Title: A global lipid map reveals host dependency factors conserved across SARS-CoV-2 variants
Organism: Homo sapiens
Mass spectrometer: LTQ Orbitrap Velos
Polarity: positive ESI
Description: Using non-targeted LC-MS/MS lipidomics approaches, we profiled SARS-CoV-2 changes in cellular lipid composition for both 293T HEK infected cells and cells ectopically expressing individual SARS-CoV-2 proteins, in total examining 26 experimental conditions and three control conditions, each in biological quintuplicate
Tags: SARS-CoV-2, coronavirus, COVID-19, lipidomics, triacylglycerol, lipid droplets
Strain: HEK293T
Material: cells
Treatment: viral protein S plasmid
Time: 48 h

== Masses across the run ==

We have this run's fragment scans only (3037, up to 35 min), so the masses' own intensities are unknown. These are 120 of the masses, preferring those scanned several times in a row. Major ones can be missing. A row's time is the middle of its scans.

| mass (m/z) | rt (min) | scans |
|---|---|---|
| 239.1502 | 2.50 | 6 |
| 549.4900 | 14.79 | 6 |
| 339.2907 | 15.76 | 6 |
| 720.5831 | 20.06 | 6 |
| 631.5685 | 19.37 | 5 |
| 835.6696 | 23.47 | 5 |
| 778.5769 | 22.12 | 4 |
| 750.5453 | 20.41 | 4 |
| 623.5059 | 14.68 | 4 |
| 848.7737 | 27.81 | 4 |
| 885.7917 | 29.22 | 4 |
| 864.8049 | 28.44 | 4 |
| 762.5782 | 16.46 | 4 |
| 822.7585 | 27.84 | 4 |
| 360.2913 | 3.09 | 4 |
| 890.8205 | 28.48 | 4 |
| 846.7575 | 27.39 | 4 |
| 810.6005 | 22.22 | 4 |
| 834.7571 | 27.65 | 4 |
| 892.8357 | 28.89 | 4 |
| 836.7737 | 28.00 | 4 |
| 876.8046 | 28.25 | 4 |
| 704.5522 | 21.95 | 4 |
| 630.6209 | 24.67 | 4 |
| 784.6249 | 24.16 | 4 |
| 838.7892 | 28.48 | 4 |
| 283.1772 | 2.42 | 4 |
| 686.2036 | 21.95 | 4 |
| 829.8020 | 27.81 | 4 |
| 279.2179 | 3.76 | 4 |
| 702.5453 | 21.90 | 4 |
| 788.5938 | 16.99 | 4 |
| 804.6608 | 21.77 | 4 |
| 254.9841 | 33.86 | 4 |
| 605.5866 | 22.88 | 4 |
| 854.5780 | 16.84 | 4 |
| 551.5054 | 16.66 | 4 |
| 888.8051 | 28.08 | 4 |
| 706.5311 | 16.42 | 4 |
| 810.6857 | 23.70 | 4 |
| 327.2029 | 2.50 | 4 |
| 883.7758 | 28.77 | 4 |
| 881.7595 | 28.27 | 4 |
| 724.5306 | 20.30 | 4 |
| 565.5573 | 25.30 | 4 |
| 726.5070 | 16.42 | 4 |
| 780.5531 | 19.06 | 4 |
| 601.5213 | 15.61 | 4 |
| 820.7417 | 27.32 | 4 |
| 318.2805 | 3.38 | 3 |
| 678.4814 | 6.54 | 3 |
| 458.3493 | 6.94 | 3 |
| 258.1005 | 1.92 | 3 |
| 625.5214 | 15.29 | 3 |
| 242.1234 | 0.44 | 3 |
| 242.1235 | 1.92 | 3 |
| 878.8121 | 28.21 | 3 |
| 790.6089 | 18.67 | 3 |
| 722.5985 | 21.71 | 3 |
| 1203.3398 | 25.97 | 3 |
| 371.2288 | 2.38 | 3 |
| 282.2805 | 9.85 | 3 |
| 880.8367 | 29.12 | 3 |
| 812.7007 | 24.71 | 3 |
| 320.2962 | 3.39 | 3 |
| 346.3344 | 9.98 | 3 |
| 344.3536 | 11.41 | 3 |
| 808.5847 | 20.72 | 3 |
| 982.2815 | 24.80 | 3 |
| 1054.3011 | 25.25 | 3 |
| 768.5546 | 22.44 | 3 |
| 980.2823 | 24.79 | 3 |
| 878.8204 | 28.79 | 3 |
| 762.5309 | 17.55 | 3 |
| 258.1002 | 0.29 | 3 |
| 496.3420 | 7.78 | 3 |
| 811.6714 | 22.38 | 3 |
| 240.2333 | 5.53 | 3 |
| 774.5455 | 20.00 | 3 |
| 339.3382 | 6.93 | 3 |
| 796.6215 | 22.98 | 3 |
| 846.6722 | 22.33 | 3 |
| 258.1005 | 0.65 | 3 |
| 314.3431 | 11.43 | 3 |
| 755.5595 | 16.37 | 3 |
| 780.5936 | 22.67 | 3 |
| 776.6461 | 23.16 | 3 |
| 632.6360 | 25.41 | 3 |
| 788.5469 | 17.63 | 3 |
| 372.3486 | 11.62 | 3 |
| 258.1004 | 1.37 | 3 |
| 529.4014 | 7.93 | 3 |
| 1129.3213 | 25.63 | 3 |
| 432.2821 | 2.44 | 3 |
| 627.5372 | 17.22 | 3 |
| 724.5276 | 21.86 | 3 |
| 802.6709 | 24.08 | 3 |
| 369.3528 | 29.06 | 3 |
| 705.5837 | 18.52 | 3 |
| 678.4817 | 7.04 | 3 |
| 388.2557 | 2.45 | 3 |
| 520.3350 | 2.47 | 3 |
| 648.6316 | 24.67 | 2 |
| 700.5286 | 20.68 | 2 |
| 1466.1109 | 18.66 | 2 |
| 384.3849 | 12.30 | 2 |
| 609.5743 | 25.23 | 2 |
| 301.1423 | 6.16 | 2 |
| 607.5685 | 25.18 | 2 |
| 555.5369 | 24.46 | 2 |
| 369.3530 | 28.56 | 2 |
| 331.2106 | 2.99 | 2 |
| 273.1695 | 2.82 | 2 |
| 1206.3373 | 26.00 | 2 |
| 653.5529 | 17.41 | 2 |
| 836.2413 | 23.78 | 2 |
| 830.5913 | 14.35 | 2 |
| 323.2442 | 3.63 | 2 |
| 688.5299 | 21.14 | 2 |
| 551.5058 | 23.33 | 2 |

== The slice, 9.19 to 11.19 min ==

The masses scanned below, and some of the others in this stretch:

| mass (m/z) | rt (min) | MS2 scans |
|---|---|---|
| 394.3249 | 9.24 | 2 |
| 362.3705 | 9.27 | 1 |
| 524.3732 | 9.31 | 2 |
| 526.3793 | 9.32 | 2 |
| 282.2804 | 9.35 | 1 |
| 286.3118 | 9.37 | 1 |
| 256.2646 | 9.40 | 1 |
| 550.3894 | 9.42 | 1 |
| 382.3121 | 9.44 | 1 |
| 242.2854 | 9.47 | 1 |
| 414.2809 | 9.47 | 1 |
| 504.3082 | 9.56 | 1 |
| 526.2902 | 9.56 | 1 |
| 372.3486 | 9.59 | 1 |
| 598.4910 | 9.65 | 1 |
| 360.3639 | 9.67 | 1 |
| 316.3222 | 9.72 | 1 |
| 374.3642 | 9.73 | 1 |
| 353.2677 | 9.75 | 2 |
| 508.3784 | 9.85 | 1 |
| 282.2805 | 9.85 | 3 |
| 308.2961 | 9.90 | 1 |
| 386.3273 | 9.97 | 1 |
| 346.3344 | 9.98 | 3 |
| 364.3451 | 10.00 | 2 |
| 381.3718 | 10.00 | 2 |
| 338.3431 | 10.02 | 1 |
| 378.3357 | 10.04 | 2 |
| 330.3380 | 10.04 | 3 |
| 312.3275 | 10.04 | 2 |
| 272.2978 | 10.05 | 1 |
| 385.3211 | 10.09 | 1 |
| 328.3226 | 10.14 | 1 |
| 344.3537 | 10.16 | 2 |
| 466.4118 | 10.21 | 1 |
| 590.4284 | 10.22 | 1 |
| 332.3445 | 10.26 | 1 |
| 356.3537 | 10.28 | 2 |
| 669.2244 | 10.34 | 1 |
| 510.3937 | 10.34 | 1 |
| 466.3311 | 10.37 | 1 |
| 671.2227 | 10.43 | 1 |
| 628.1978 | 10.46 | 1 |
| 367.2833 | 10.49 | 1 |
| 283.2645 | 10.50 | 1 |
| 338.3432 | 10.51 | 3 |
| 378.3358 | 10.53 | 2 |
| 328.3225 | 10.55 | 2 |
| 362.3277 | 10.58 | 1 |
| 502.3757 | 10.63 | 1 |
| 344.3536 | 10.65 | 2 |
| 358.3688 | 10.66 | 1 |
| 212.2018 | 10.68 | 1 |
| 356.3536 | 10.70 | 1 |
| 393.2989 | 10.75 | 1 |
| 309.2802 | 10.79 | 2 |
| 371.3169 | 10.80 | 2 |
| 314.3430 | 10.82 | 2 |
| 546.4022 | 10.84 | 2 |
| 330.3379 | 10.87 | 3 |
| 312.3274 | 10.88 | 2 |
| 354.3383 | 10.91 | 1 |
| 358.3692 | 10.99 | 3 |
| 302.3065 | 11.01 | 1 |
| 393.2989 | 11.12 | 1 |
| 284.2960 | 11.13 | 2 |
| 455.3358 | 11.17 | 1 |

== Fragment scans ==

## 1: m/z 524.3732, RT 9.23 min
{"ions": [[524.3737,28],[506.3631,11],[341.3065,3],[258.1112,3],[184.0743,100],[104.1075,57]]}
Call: Peaks explained: 506.3631 C26H53NO6P+, 184.0743 C5H15NO4P+, 104.1075 C5H14NO+. LPC 18:0, C26H54NO7P, [M+H]+; lysophosphatidylcholine by its class-specific fragments. The spectrum gives chain length, not branching or attachment site.

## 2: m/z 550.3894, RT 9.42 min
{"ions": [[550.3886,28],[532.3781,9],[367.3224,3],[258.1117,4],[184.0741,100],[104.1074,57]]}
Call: Lipid: LPC 20:1 (C28H56NO7P, [M+H]+). The chain is known only by its carbons and double bonds.

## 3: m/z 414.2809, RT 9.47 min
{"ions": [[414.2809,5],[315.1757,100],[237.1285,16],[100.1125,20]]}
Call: Ion C29H36NO+, likely [M+H]+ of C29H35NO; structure open. Likely class: Benzene and substituted derivatives.

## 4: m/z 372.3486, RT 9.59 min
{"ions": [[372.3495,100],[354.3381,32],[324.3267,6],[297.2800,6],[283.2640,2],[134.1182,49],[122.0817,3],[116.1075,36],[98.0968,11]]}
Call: Ion C22H46NO3+, likely [M+H]+ of C22H45NO3; structure open. Likely class: Fatty Acyls.
Ranked candidates for C22H45NO3 [M+H]+:
N,N-bis(2-hydroxypropyl)hexadecanamide, CCCCCCCCCCCCCCCC(=O)N(CC(C)O)CC(C)O: 47%
none of these: 53%

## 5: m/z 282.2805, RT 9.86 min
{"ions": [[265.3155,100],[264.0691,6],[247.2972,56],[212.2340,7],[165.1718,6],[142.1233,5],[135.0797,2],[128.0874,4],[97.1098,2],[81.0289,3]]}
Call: Tentative composition C18H36NO+. Some main peaks are unassigned, so the spectrum may be mixed.

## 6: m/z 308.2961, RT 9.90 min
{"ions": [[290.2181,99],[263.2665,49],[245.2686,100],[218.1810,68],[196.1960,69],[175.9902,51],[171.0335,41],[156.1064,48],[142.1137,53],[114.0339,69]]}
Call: Tentative composition C20H38NO+. This scan alone may not settle the call. Some main peaks are unassigned, so the spectrum may be mixed.

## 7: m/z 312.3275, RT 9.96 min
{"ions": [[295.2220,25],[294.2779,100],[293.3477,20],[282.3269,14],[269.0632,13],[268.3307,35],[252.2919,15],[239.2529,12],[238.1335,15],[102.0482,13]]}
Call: Tentative composition C20H42NO+. This scan alone may not settle the call. Some main peaks are unassigned, so the spectrum may be mixed.

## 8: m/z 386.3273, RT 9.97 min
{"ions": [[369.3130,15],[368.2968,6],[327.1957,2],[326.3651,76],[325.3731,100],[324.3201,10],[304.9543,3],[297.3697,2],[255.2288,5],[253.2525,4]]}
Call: Tentative composition C22H44NO4+. This scan alone may not settle the call. Some main peaks are unassigned, so the spectrum may be mixed.

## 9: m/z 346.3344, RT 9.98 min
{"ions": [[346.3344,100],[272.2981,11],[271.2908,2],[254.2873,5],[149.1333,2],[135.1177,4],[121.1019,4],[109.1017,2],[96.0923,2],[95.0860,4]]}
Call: Fragments with one fitting formula: 135.1177 C10H15+, 121.1019 C9H13+, 109.1017 C8H13+, 95.0860 C7H11+. No confident formula. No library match.

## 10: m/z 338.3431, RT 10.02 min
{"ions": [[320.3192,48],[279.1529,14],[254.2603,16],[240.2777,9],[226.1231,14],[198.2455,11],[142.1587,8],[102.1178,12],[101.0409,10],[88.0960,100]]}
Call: Tentative composition C22H44NO+. This ion alone may not settle the call. Some main peaks are unassigned, so the spectrum may be mixed.

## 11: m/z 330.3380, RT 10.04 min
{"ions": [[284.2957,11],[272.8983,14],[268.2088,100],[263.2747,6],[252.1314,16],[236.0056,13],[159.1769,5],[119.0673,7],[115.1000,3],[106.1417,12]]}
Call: Mass differences fit C2H6O to 284.2957. Tentative composition C20H44NO2+. Some main peaks are unassigned, so the spectrum may be mixed.

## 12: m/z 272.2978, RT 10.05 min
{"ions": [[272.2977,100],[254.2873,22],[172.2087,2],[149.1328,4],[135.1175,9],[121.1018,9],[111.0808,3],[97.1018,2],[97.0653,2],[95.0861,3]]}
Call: Mass differences fit H2O to 254.2873. No confident formula. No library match.

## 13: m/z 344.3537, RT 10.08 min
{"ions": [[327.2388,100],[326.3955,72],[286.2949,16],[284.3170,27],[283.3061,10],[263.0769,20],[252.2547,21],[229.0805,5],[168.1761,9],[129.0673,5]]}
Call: Tentative composition C21H46NO2+. Some main peaks are unassigned, so the spectrum may be mixed.

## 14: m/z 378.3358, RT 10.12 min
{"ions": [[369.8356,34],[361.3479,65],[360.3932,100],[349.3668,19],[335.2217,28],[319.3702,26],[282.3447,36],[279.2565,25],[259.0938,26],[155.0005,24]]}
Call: Composition C22H45NNaO2+; not identified further. This ion alone may not settle the call. Some main peaks are unassigned, so the spectrum may be mixed.

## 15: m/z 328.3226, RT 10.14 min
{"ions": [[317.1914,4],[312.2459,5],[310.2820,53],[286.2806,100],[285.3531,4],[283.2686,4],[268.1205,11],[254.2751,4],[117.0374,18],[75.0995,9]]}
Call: Tentative composition C20H42NO2+. Some main peaks are unassigned, so the spectrum may be mixed.

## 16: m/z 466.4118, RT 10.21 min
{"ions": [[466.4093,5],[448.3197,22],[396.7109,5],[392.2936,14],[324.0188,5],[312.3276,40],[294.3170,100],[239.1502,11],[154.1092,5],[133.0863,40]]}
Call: Tentative composition C25H56NO6+. Some main peaks are unassigned, so the spectrum may be mixed.

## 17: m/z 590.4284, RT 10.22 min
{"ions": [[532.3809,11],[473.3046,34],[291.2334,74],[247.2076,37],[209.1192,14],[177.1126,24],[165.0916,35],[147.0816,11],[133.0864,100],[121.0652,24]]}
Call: [M+NH4]+ of C31H56O9; a weak lead is CCCCCCCCCc1ccc(OCCOCCOCCOCCOCCOCCOCCOCCO)cc1 or something close to it.
Ranked candidates for C31H56O9 [M+NH4]+:
CCCCCCCCCc1ccc(OCCOCCOCCOCCOCCOCCOCCOCCO)cc1: 33%
CCC(C)CCC(CC)c1ccc(OCCOCCOCCOCCOCCOCCOCCOCCO)cc1: 4%
CCCCCCC(C)(C)c1ccc(OCCOCCOCCOCCOCCOCCOCCOCCO)cc1: 4%
CCCCC(CCCC)c1ccc(OCCOCCOCCOCCOCCOCCOCCOCCO)cc1: 3%
none of these: 56%

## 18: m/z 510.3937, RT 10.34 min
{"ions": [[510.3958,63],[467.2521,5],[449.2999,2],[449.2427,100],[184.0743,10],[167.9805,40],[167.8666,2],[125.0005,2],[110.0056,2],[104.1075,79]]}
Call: Tentative composition C26H57NO6P+. This scan alone may not settle the call.

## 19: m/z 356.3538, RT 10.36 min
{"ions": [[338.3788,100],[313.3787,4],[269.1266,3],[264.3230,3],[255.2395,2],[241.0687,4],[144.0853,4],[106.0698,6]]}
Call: Tentative composition C22H46NO2+. This scan alone may not settle the call. Some main peaks are unassigned, so the spectrum may be mixed.

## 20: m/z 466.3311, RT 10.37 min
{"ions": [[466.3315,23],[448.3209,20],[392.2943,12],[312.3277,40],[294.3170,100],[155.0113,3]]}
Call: Assigned product ions: 448.3209 C23H47NO5P+, 392.2943 C20H43NO4P+, 312.3277 C20H42NO+, 294.3170 C20H40N+. Ion C23H49NO6P+, likely [M+H]+ of C23H48NO6P; structure open.

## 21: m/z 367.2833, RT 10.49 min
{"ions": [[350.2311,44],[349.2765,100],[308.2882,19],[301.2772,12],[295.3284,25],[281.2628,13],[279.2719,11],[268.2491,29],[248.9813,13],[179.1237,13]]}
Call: Composition C20H40NaO4+; not identified further. This ion alone may not settle the call. Some main peaks are unassigned, so the spectrum may be mixed.

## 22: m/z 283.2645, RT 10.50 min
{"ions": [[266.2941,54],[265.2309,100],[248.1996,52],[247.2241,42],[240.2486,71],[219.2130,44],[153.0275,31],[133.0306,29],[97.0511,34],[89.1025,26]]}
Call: Tentative composition C18H35O2+. This scan alone may not settle the call. Some main peaks are unassigned, so the spectrum may be mixed.

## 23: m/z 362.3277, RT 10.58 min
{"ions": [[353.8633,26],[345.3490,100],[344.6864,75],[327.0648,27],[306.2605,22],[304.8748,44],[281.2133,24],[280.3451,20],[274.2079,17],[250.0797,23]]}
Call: Tentative composition C20H44NO4+. This scan alone may not settle the call. Some main peaks are unassigned, so the spectrum may be mixed.

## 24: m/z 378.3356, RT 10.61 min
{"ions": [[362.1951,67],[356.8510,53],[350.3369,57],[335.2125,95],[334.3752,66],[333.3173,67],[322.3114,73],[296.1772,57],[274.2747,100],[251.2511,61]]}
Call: Composition C22H45NNaO2+; not identified further. This ion alone may not settle the call. Some main peaks are unassigned, so the spectrum may be mixed.

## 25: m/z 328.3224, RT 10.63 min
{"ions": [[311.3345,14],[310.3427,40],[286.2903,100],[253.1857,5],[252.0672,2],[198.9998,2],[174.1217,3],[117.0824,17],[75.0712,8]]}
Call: Composition C20H42NO2+; not identified further. Some main peaks are unassigned, so the spectrum may be mixed.

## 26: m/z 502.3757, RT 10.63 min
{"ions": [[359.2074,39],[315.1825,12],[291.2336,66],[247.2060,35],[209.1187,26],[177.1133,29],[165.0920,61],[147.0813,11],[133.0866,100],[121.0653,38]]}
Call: Assigned ions: 359.2074 C18H31O7+, 165.0920 C10H13O2+. [M+NH4]+ of C27H48O7; a weak lead is CCCCCCCCCc1ccc(OCCOCCOCCOCCOCCOCCO)cc1 or something close to it. Likely class: Benzene and substituted derivatives.
Ranked candidates for C27H48O7 [M+NH4]+:
CCCCCCCCCc1ccc(OCCOCCOCCOCCOCCOCCO)cc1: 37%
CCCCCCC(C)(C)c1ccc(OCCOCCOCCOCCOCCOCCO)cc1: 29%
CCC(C)CCC(CC)c1ccc(OCCOCCOCCOCCOCCOCCO)cc1: 4%
none of these: 30%

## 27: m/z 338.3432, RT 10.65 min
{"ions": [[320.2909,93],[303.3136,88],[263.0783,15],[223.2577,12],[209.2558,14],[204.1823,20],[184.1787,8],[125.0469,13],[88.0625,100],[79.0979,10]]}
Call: Tentative composition C22H44NO+. This scan alone may not settle the call. Some main peaks are unassigned, so the spectrum may be mixed.

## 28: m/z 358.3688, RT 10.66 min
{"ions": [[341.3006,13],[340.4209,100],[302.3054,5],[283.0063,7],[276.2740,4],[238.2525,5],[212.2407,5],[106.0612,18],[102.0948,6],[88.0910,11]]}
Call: Tentative composition C22H48NO2+. This scan alone may not settle the call.

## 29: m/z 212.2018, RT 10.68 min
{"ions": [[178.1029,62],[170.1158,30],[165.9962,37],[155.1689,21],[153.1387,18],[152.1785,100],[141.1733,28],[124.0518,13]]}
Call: Tentative composition C13H26NO+. Some main peaks are unassigned, so the spectrum may be mixed.

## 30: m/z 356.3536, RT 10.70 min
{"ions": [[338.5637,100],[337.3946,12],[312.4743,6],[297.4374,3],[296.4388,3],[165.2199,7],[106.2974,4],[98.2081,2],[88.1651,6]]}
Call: Composition C22H46NO2+; not identified further. Some main peaks are unassigned, so the spectrum may be mixed.

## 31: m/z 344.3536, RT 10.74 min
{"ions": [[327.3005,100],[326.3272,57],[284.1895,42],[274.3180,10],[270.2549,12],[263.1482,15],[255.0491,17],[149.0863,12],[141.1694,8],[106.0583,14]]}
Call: Tentative composition C21H46NO2+. Some main peaks are unassigned, so the spectrum may be mixed.

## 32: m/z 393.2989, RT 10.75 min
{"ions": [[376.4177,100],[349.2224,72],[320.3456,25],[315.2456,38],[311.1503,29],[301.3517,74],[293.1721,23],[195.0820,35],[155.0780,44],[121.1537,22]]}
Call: Composition C22H42NaO4+; not identified further. This ion alone may not settle the call. Some main peaks are unassigned, so the spectrum may be mixed.

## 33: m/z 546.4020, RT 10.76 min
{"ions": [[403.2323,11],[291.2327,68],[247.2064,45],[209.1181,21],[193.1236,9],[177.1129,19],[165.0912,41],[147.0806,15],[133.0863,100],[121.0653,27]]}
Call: Fragments: 291.2327 C19H31O2+, 247.2064 C17H27O+, 165.0912 C10H13O2+, 121.0653 C8H9O+. [M+NH4]+ of C29H52O8; a weak lead is CCCCCCCCCc1ccc(OCCOCCOCCOCCOCCOCCOCCO)cc1 or something close to it.
Ranked candidates for C29H52O8 [M+NH4]+:
CCCCCCCCCc1ccc(OCCOCCOCCOCCOCCOCCOCCO)cc1: 21%
CCCCCCC(C)(C)c1ccc(OCCOCCOCCOCCOCCOCCOCCO)cc1: 17%
none of these: 62%

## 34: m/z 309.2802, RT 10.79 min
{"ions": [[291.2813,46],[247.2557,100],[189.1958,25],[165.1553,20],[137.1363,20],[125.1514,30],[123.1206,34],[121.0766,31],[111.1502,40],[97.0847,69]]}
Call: Composition C20H37O2+; not identified further. This scan alone may not settle the call. Some main peaks are unassigned, so the spectrum may be mixed.

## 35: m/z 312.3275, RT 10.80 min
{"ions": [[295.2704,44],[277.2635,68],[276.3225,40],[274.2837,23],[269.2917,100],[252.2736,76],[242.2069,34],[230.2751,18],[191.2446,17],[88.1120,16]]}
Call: Tentative composition C20H42NO+. This scan alone may not settle the call. Some main peaks are unassigned, so the spectrum may be mixed.

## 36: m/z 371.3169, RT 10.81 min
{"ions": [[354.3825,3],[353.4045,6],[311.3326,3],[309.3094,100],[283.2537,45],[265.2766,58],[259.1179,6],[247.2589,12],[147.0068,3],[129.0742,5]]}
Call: Tentative composition C22H43O4+. This scan alone may not settle the call. Some main peaks are unassigned, so the spectrum may be mixed.

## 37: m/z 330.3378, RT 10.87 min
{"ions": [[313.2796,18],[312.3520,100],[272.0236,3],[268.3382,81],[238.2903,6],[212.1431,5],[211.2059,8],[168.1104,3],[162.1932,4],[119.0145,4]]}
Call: Tentative composition C20H44NO2+. Some main peaks are unassigned, so the spectrum may be mixed.

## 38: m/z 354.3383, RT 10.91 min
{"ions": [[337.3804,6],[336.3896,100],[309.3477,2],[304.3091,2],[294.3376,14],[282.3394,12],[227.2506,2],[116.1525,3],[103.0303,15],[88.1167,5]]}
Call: Composition C22H44NO2+; not identified further. This scan alone may not settle the call. Some main peaks are unassigned, so the spectrum may be mixed.

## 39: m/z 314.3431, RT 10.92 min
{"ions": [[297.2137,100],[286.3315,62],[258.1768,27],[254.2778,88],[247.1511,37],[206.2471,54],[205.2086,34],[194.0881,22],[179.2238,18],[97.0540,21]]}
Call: Tentative composition C20H44NO+. This scan alone may not settle the call. Some main peaks are unassigned, so the spectrum may be mixed.

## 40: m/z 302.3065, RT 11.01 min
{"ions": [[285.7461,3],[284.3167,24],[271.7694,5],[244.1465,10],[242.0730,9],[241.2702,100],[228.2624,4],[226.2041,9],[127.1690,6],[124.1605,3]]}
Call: Composition C18H40NO2+; not identified further. Some main peaks are unassigned, so the spectrum may be mixed.

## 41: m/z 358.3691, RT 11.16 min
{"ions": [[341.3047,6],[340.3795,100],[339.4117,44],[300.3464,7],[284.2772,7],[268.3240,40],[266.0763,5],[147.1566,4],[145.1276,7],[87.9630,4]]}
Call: Tentative composition C22H48NO2+.

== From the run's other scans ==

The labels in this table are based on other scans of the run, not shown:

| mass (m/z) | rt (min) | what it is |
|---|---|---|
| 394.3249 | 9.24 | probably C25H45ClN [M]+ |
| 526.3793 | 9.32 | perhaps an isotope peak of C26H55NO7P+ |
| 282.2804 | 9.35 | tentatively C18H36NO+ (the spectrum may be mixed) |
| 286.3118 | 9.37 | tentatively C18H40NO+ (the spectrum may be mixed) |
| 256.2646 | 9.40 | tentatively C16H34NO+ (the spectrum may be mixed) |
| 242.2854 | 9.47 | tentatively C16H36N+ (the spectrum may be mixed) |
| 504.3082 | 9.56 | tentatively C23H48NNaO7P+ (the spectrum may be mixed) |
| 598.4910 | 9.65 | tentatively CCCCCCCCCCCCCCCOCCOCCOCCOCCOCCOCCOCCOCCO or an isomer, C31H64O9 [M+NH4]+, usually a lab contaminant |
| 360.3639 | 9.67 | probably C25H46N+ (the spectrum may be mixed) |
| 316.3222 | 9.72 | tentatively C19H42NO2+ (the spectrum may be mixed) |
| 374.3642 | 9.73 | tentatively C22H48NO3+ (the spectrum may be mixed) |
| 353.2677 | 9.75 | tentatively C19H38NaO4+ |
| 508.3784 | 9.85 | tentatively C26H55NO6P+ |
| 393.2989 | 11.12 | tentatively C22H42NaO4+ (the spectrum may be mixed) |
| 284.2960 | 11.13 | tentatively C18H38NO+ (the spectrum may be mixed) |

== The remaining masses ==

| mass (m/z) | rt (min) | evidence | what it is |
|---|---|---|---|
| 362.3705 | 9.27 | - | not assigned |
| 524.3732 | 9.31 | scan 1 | LPC 18:0, C26H54NO7P [M+H]+ |
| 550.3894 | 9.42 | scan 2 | LPC 20:1, C28H56NO7P [M+H]+ |
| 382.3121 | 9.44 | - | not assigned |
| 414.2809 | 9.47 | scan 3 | probably C29H35NO [M+H]+ |
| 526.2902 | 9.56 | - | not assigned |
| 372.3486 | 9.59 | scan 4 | probably C22H45NO3 [M+H]+ |
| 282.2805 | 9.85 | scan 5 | tentatively C18H36NO+ (the spectrum may be mixed) |
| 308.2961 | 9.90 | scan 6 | tentatively C20H38NO+ (the spectrum may be mixed) |
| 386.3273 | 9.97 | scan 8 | tentatively C22H44NO4+ (the spectrum may be mixed) |
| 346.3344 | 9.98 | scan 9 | not assigned |
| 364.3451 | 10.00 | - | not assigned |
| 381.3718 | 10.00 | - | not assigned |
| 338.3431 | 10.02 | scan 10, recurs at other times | tentatively C22H44NO+ (the spectrum may be mixed) (perhaps background, or a peak's tail) |
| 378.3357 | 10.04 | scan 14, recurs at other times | probably C22H45NNaO2+ (the spectrum may be mixed) (perhaps background, or a peak's tail) |
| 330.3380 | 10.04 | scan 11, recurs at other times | tentatively C20H44NO2+ (the spectrum may be mixed) (perhaps background, or a peak's tail) |
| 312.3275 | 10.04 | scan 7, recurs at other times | tentatively C20H42NO+ (the spectrum may be mixed) (perhaps background, or a peak's tail) |
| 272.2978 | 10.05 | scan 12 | not assigned |
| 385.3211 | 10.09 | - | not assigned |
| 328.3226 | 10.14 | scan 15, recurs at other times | tentatively C20H42NO2+ (the spectrum may be mixed) (perhaps background, or a peak's tail) |
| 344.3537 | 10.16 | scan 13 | tentatively C21H46NO2+ (the spectrum may be mixed) |
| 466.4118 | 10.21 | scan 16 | tentatively C25H56NO6+ (the spectrum may be mixed) |
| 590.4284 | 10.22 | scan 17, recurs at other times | tentatively CCCCCCCCCc1ccc(OCCOCCOCCOCCOCCOCCOCCOCCO)cc1 or an isomer, C31H56O9 [M+NH4]+, usually a lab contaminant (perhaps background, or a peak's tail) |
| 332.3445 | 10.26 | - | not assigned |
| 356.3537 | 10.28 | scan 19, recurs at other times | tentatively C22H46NO2+ (the spectrum may be mixed) (perhaps background, or a peak's tail) |
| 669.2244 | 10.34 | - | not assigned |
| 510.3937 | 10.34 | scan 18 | tentatively C26H57NO6P+ |
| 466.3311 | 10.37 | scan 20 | probably C23H48NO6P [M+H]+ |
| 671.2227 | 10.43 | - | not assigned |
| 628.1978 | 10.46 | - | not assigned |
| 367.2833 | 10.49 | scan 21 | probably C20H40NaO4+ (the spectrum may be mixed) |
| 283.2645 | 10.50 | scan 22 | tentatively C18H35O2+ (the spectrum may be mixed) |
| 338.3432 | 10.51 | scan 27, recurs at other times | tentatively C22H44NO+ (the spectrum may be mixed) (perhaps background, or a peak's tail) |
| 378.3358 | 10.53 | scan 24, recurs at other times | probably C22H45NNaO2+ (the spectrum may be mixed) (perhaps background, or a peak's tail) |
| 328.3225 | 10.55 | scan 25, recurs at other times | probably C20H42NO2+ (the spectrum may be mixed) (perhaps background, or a peak's tail) |
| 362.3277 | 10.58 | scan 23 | tentatively C20H44NO4+ (the spectrum may be mixed) |
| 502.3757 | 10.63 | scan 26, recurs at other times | tentatively CCCCCCCCCc1ccc(OCCOCCOCCOCCOCCOCCO)cc1 or an isomer, C27H48O7 [M+NH4]+, usually a lab contaminant (perhaps background, or a peak's tail) |
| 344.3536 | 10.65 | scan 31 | tentatively C21H46NO2+ (the spectrum may be mixed) |
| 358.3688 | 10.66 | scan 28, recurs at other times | tentatively C22H48NO2+ (perhaps background, or a peak's tail) |
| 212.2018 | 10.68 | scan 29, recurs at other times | tentatively C13H26NO+ (the spectrum may be mixed) (perhaps background, or a peak's tail) |
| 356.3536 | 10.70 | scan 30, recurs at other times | probably C22H46NO2+ (the spectrum may be mixed) (perhaps background, or a peak's tail) |
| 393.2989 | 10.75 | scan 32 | probably C22H42NaO4+ (the spectrum may be mixed) |
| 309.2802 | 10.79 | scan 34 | probably C20H37O2+ (the spectrum may be mixed) |
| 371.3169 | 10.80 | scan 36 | tentatively C22H43O4+ (the spectrum may be mixed) |
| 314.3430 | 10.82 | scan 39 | tentatively C20H44NO+ (the spectrum may be mixed) |
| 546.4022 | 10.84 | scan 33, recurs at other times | tentatively CCCCCCCCCc1ccc(OCCOCCOCCOCCOCCOCCOCCO)cc1 or an isomer, C29H52O8 [M+NH4]+, usually a lab contaminant (perhaps background, or a peak's tail) |
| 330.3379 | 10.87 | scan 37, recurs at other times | tentatively C20H44NO2+ (the spectrum may be mixed) (perhaps background, or a peak's tail) |
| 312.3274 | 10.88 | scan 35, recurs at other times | tentatively C20H42NO+ (the spectrum may be mixed) (perhaps background, or a peak's tail) |
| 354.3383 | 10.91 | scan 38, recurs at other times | probably C22H44NO2+ (the spectrum may be mixed) (perhaps background, or a peak's tail) |
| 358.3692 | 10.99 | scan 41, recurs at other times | tentatively C22H48NO2+ (perhaps background, or a peak's tail) |
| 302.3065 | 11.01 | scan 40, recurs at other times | probably C18H40NO2+ (the spectrum may be mixed) (perhaps background, or a peak's tail) |
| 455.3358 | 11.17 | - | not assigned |